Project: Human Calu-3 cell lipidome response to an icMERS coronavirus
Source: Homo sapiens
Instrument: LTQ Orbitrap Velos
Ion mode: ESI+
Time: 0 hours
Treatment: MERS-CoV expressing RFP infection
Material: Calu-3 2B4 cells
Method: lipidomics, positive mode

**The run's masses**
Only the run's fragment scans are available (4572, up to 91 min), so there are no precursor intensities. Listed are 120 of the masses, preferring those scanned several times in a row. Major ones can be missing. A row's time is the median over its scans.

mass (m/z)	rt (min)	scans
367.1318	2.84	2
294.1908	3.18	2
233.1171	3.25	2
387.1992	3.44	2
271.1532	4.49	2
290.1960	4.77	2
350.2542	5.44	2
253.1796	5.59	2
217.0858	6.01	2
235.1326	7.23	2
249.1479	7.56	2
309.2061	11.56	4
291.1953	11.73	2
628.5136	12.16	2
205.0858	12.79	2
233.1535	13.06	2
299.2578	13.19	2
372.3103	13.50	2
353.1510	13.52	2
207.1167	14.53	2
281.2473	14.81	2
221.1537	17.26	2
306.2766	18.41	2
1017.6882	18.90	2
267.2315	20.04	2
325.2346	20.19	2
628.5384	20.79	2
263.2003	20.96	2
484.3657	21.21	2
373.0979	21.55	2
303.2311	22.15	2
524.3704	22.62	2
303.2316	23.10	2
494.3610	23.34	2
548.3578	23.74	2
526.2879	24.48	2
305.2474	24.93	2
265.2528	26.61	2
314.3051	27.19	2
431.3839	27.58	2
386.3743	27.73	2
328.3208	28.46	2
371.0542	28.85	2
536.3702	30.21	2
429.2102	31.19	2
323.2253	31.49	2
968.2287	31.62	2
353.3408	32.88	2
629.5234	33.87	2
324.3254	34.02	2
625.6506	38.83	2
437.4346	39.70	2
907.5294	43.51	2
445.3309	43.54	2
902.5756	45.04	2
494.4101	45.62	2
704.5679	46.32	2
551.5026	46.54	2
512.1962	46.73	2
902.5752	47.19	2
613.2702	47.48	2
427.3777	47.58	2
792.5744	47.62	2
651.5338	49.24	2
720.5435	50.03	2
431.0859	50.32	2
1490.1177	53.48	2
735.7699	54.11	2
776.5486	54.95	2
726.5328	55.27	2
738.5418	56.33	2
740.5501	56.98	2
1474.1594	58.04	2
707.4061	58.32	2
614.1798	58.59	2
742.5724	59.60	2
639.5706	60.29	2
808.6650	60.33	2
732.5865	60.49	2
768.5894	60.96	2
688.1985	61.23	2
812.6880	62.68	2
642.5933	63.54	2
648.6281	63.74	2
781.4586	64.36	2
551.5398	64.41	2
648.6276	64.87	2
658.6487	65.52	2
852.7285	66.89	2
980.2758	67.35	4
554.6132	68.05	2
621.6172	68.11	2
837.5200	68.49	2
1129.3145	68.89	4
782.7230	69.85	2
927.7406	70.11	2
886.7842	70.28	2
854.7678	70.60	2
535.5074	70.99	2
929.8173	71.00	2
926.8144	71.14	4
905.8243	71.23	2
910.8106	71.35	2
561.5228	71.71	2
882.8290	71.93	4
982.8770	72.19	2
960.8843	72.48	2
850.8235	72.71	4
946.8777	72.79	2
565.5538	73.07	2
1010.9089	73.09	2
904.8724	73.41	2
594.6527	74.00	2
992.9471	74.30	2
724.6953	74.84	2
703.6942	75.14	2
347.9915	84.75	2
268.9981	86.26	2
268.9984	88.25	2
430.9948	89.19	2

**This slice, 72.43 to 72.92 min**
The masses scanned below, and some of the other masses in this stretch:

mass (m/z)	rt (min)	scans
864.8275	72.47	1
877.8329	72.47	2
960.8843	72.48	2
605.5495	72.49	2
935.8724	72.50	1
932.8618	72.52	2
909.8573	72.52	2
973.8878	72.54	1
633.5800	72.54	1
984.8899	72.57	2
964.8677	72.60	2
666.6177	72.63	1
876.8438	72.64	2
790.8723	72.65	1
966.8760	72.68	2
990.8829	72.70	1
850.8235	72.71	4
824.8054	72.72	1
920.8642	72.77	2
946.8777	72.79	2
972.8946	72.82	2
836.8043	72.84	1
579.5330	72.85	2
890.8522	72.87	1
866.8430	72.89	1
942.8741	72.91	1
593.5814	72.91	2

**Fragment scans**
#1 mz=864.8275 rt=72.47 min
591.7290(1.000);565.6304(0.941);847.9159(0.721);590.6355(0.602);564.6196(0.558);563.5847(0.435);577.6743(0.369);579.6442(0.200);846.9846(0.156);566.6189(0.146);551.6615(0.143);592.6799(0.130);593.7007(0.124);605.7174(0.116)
Ion formula probably C55H108NO5+. The selected precursor is its M+2 isotope peak.

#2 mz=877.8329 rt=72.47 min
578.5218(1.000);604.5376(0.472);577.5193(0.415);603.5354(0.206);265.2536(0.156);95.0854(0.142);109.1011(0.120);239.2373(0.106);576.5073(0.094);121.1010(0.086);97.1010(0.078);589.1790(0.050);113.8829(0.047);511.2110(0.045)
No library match. Formula: undetermined. Small ions: 121.1010 C9H13+, 109.1011 C8H13+, 97.1010 C7H13+, 95.0854 C7H11+.

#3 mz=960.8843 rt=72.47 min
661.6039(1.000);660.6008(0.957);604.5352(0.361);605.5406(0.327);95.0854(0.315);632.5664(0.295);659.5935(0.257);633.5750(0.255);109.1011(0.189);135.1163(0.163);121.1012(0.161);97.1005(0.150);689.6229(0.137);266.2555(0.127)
Ion formula C61H116NO6+; adduct and structure open. The selected precursor is its M+2 isotope peak.

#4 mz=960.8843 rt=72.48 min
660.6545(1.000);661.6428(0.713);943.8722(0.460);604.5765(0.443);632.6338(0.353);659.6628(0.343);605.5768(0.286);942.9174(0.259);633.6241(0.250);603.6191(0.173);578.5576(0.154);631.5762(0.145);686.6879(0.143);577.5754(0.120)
Ion formula C61H116NO6+; adduct and structure open. The selected precursor is its M+2 isotope peak.

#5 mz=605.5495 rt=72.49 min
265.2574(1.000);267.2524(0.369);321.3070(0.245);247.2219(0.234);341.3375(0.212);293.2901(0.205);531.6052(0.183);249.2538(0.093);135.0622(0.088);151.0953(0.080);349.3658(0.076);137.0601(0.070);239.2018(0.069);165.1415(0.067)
Ion formula probably C39H73O4+.

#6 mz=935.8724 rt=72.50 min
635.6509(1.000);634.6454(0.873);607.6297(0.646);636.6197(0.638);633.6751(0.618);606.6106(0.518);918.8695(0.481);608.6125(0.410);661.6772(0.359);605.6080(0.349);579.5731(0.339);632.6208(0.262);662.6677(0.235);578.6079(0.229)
Ion formula probably C58H115N2O6+. Another ion of the same compound would help confirm this.

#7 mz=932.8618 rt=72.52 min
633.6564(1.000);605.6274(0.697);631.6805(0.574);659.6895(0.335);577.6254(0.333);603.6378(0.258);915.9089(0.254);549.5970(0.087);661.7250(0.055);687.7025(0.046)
Ion formula probably C59H114NO6+.

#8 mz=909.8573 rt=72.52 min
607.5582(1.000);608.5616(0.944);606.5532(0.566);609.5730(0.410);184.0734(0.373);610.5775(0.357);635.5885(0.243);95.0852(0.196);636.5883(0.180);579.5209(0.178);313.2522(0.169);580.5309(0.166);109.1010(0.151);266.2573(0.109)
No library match. Formula: undetermined. Small ions: 109.1010 C8H13+, 95.0852 C7H11+.

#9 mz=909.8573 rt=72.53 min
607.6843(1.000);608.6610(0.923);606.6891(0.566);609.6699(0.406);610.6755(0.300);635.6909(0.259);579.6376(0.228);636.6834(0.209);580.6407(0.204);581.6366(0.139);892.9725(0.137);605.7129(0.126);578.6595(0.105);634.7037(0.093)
Ion formula probably C56H113N2O6+. Another ion of the same compound would help confirm this.

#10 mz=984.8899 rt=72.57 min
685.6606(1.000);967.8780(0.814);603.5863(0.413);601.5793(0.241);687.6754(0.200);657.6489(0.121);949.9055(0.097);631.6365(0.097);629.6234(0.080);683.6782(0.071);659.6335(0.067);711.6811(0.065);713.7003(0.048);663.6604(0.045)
Ion formula probably C63H118NO6+. This scan alone may not settle the call.

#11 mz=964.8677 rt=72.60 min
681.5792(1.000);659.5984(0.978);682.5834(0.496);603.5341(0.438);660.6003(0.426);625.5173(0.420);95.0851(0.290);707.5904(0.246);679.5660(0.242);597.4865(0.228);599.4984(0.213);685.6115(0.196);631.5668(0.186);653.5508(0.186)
Ion formula probably C63H114NO5+. This scan alone may not settle the call.
Assigned peaks:
  95.0851 C7H11+
  597.4865 C39H65O4+
  603.5341 C39H71O4+
  625.5173 C41H69O4+
  631.5668 C41H75O4+
  653.5508 C43H73O4+
  659.5984 C43H79O4+
  679.5660 C45H75O4+
  681.5792 C45H77O4+
  685.6115 C45H81O4+

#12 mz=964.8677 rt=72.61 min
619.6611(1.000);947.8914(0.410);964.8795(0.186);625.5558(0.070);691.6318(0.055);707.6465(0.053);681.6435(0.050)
Ion formula probably C63H114NO5+. This scan alone may not settle the call.
Assigned peaks:
  625.5558 C42H73O3+
  964.8795 C63H114NO5+ (precursor)

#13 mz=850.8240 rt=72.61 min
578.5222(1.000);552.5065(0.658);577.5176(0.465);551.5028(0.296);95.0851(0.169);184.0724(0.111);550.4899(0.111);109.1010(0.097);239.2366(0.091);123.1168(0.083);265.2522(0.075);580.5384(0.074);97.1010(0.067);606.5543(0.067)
Ion formula probably C54H108NO5+.

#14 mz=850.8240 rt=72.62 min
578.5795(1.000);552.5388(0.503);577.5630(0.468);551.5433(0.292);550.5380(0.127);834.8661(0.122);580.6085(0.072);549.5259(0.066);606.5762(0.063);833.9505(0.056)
Ion formula probably C54H108NO5+. This scan alone may not settle the call.

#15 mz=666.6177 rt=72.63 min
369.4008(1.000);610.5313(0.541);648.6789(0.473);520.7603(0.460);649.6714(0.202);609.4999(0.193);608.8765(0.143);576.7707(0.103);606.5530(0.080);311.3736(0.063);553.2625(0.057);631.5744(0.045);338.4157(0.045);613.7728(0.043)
Ion formula probably C45H80NO2+. This scan alone may not settle the call. Some main peaks are unassigned, so the spectrum may be mixed.

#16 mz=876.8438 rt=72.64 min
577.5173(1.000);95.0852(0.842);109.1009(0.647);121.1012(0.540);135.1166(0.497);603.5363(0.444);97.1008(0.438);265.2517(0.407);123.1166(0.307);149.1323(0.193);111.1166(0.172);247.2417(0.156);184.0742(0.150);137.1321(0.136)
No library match. Formula: undetermined. Small ions: 149.1323 C11H17+, 137.1321 C10H17+, 135.1166 C10H15+, 123.1166 C9H15+, 121.1012 C9H13+, 111.1166 C8H15+, 109.1009 C8H13+, 97.1008 C7H13+, 95.0852 C7H11+.

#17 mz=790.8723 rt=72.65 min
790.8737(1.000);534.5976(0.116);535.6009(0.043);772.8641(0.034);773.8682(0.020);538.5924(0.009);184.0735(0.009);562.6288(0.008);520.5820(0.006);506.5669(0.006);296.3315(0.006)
[M+H]+ of C54H111NO; a weak lead is N,N-dioctadecyloctadecan-1-amine oxide, CCCCCCCCCCCCCCCCCC[N+]([O-])(CCCCCCCCCCCCCCCCCC)CCCCCCCCCCCCCCCCCC or something close to it.
Assigned peaks:
  296.3315 C20H42N+
  506.5669 C35H72N+
  520.5820 C36H74N+
  534.5976 C37H76N+
  538.5924 C36H76NO+
  562.6288 C39H80N+
  772.8641 C54H110N+
  790.8737 C54H112NO+ (precursor)

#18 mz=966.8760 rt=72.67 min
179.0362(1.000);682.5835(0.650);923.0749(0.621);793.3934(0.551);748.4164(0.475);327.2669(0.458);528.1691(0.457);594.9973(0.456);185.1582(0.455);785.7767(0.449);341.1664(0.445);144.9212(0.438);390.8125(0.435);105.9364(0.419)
Ion formula probably C63H114NO5+. The selected precursor is its M+2 isotope peak.

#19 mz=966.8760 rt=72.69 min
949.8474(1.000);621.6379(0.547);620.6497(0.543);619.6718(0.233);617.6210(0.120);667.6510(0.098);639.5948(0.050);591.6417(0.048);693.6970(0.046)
Ion formula probably C63H114NO5+. The selected precursor is its M+2 isotope peak.

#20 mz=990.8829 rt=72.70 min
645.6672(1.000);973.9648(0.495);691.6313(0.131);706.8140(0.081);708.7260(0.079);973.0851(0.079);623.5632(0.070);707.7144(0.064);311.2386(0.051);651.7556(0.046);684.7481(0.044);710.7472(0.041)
Ion formula probably C65H116NO5+. This scan alone may not settle the call.

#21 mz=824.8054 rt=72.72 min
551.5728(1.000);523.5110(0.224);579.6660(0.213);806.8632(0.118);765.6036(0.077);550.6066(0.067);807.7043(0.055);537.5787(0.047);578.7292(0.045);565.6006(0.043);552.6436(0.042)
Ion formula probably C52H106NO5+. This scan alone may not settle the call.

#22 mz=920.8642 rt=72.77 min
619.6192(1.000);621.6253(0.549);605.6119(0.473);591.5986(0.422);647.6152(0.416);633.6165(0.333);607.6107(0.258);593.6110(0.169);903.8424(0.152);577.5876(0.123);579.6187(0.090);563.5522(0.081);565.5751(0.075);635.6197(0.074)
Ion formula probably C58H114NO6+.

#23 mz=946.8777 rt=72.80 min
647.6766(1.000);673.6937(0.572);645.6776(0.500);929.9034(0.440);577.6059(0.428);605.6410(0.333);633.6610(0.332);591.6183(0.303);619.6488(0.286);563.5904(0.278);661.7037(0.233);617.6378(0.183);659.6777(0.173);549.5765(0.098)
Ion formula probably C60H116NO6+.

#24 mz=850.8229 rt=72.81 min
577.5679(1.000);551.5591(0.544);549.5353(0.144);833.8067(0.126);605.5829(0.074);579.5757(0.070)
Ion formula probably C54H108NO5+. This scan alone may not settle the call.

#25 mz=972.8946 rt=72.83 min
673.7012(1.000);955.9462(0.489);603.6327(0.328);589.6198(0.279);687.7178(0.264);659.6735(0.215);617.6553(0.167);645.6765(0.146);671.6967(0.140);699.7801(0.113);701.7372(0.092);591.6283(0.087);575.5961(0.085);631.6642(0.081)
Ion formula probably C62H118NO6+.

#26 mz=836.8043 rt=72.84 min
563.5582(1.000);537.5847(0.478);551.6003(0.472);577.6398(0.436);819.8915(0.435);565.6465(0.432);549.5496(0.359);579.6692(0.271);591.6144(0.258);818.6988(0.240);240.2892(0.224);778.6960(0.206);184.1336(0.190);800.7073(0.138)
Ion formula probably C53H106NO5+.

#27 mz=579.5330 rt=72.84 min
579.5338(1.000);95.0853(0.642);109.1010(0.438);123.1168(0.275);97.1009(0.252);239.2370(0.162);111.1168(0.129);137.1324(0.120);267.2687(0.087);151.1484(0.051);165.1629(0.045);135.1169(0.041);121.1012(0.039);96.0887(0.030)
Ion formula probably C37H71O4+.
Assigned peaks:
  95.0853 C7H11+
  97.1009 C7H13+
  109.1010 C8H13+
  111.1168 C8H15+
  121.1012 C9H13+
  123.1168 C9H15+
  135.1169 C10H15+
  137.1324 C10H17+
  151.1484 C11H19+
  165.1629 C12H21+
  239.2370 C16H31O+
  267.2687 C18H35O+
  579.5338 C37H71O4+ (precursor)

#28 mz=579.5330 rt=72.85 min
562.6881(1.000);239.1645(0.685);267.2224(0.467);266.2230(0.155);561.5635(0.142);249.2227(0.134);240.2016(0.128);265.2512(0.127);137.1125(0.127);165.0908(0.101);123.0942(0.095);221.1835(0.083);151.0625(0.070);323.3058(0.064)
Ion formula C37H71O4+; adduct and structure open. This scan alone may not settle the call.

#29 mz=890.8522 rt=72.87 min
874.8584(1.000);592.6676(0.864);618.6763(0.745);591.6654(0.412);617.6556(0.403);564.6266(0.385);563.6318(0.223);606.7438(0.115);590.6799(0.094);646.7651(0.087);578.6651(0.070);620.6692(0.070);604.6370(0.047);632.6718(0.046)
Ion formula probably C57H112NO5+.

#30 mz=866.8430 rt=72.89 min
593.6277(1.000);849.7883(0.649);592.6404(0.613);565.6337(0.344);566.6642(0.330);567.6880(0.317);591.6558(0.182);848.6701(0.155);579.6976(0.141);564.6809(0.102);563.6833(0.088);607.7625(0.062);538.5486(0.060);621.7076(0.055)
Ion formula probably C55H110NO5+. The selected precursor is its M+2 isotope peak.

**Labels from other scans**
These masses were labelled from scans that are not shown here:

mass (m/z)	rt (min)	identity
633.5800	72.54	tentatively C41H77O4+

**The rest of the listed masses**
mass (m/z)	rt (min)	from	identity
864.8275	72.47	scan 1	perhaps an isotope peak of C55H108NO5+
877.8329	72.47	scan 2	unknown
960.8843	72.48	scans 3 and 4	perhaps an isotope peak of C61H116NO6+
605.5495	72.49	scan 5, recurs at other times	tentatively C39H73O4+ (perhaps background, or a peak's tail)
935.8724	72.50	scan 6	tentatively C58H115N2O6+
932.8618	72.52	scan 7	tentatively C59H114NO6+
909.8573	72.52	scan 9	tentatively C56H113N2O6+
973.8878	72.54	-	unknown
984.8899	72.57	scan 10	tentatively C63H118NO6+
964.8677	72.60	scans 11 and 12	tentatively C63H114NO5+
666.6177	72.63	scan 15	tentatively C45H80NO2+ (the spectrum may be mixed)
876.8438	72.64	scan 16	unknown
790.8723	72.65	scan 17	tentatively N,N-dioctadecyloctadecan-1-amine oxide or an isomer, C54H111NO [M+H]+, usually a lab contaminant
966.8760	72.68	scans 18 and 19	perhaps an isotope peak of C63H114NO5+
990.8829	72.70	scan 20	tentatively C65H116NO5+
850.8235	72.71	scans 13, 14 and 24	tentatively C54H108NO5+
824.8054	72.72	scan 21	tentatively C52H106NO5+
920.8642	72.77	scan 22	tentatively C58H114NO6+
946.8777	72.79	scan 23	tentatively C60H116NO6+
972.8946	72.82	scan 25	tentatively C62H118NO6+
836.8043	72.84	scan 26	tentatively C53H106NO5+
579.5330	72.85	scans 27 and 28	tentatively C37H71O4+
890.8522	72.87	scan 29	tentatively C57H112NO5+
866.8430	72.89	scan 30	perhaps an isotope peak of C55H110NO5+
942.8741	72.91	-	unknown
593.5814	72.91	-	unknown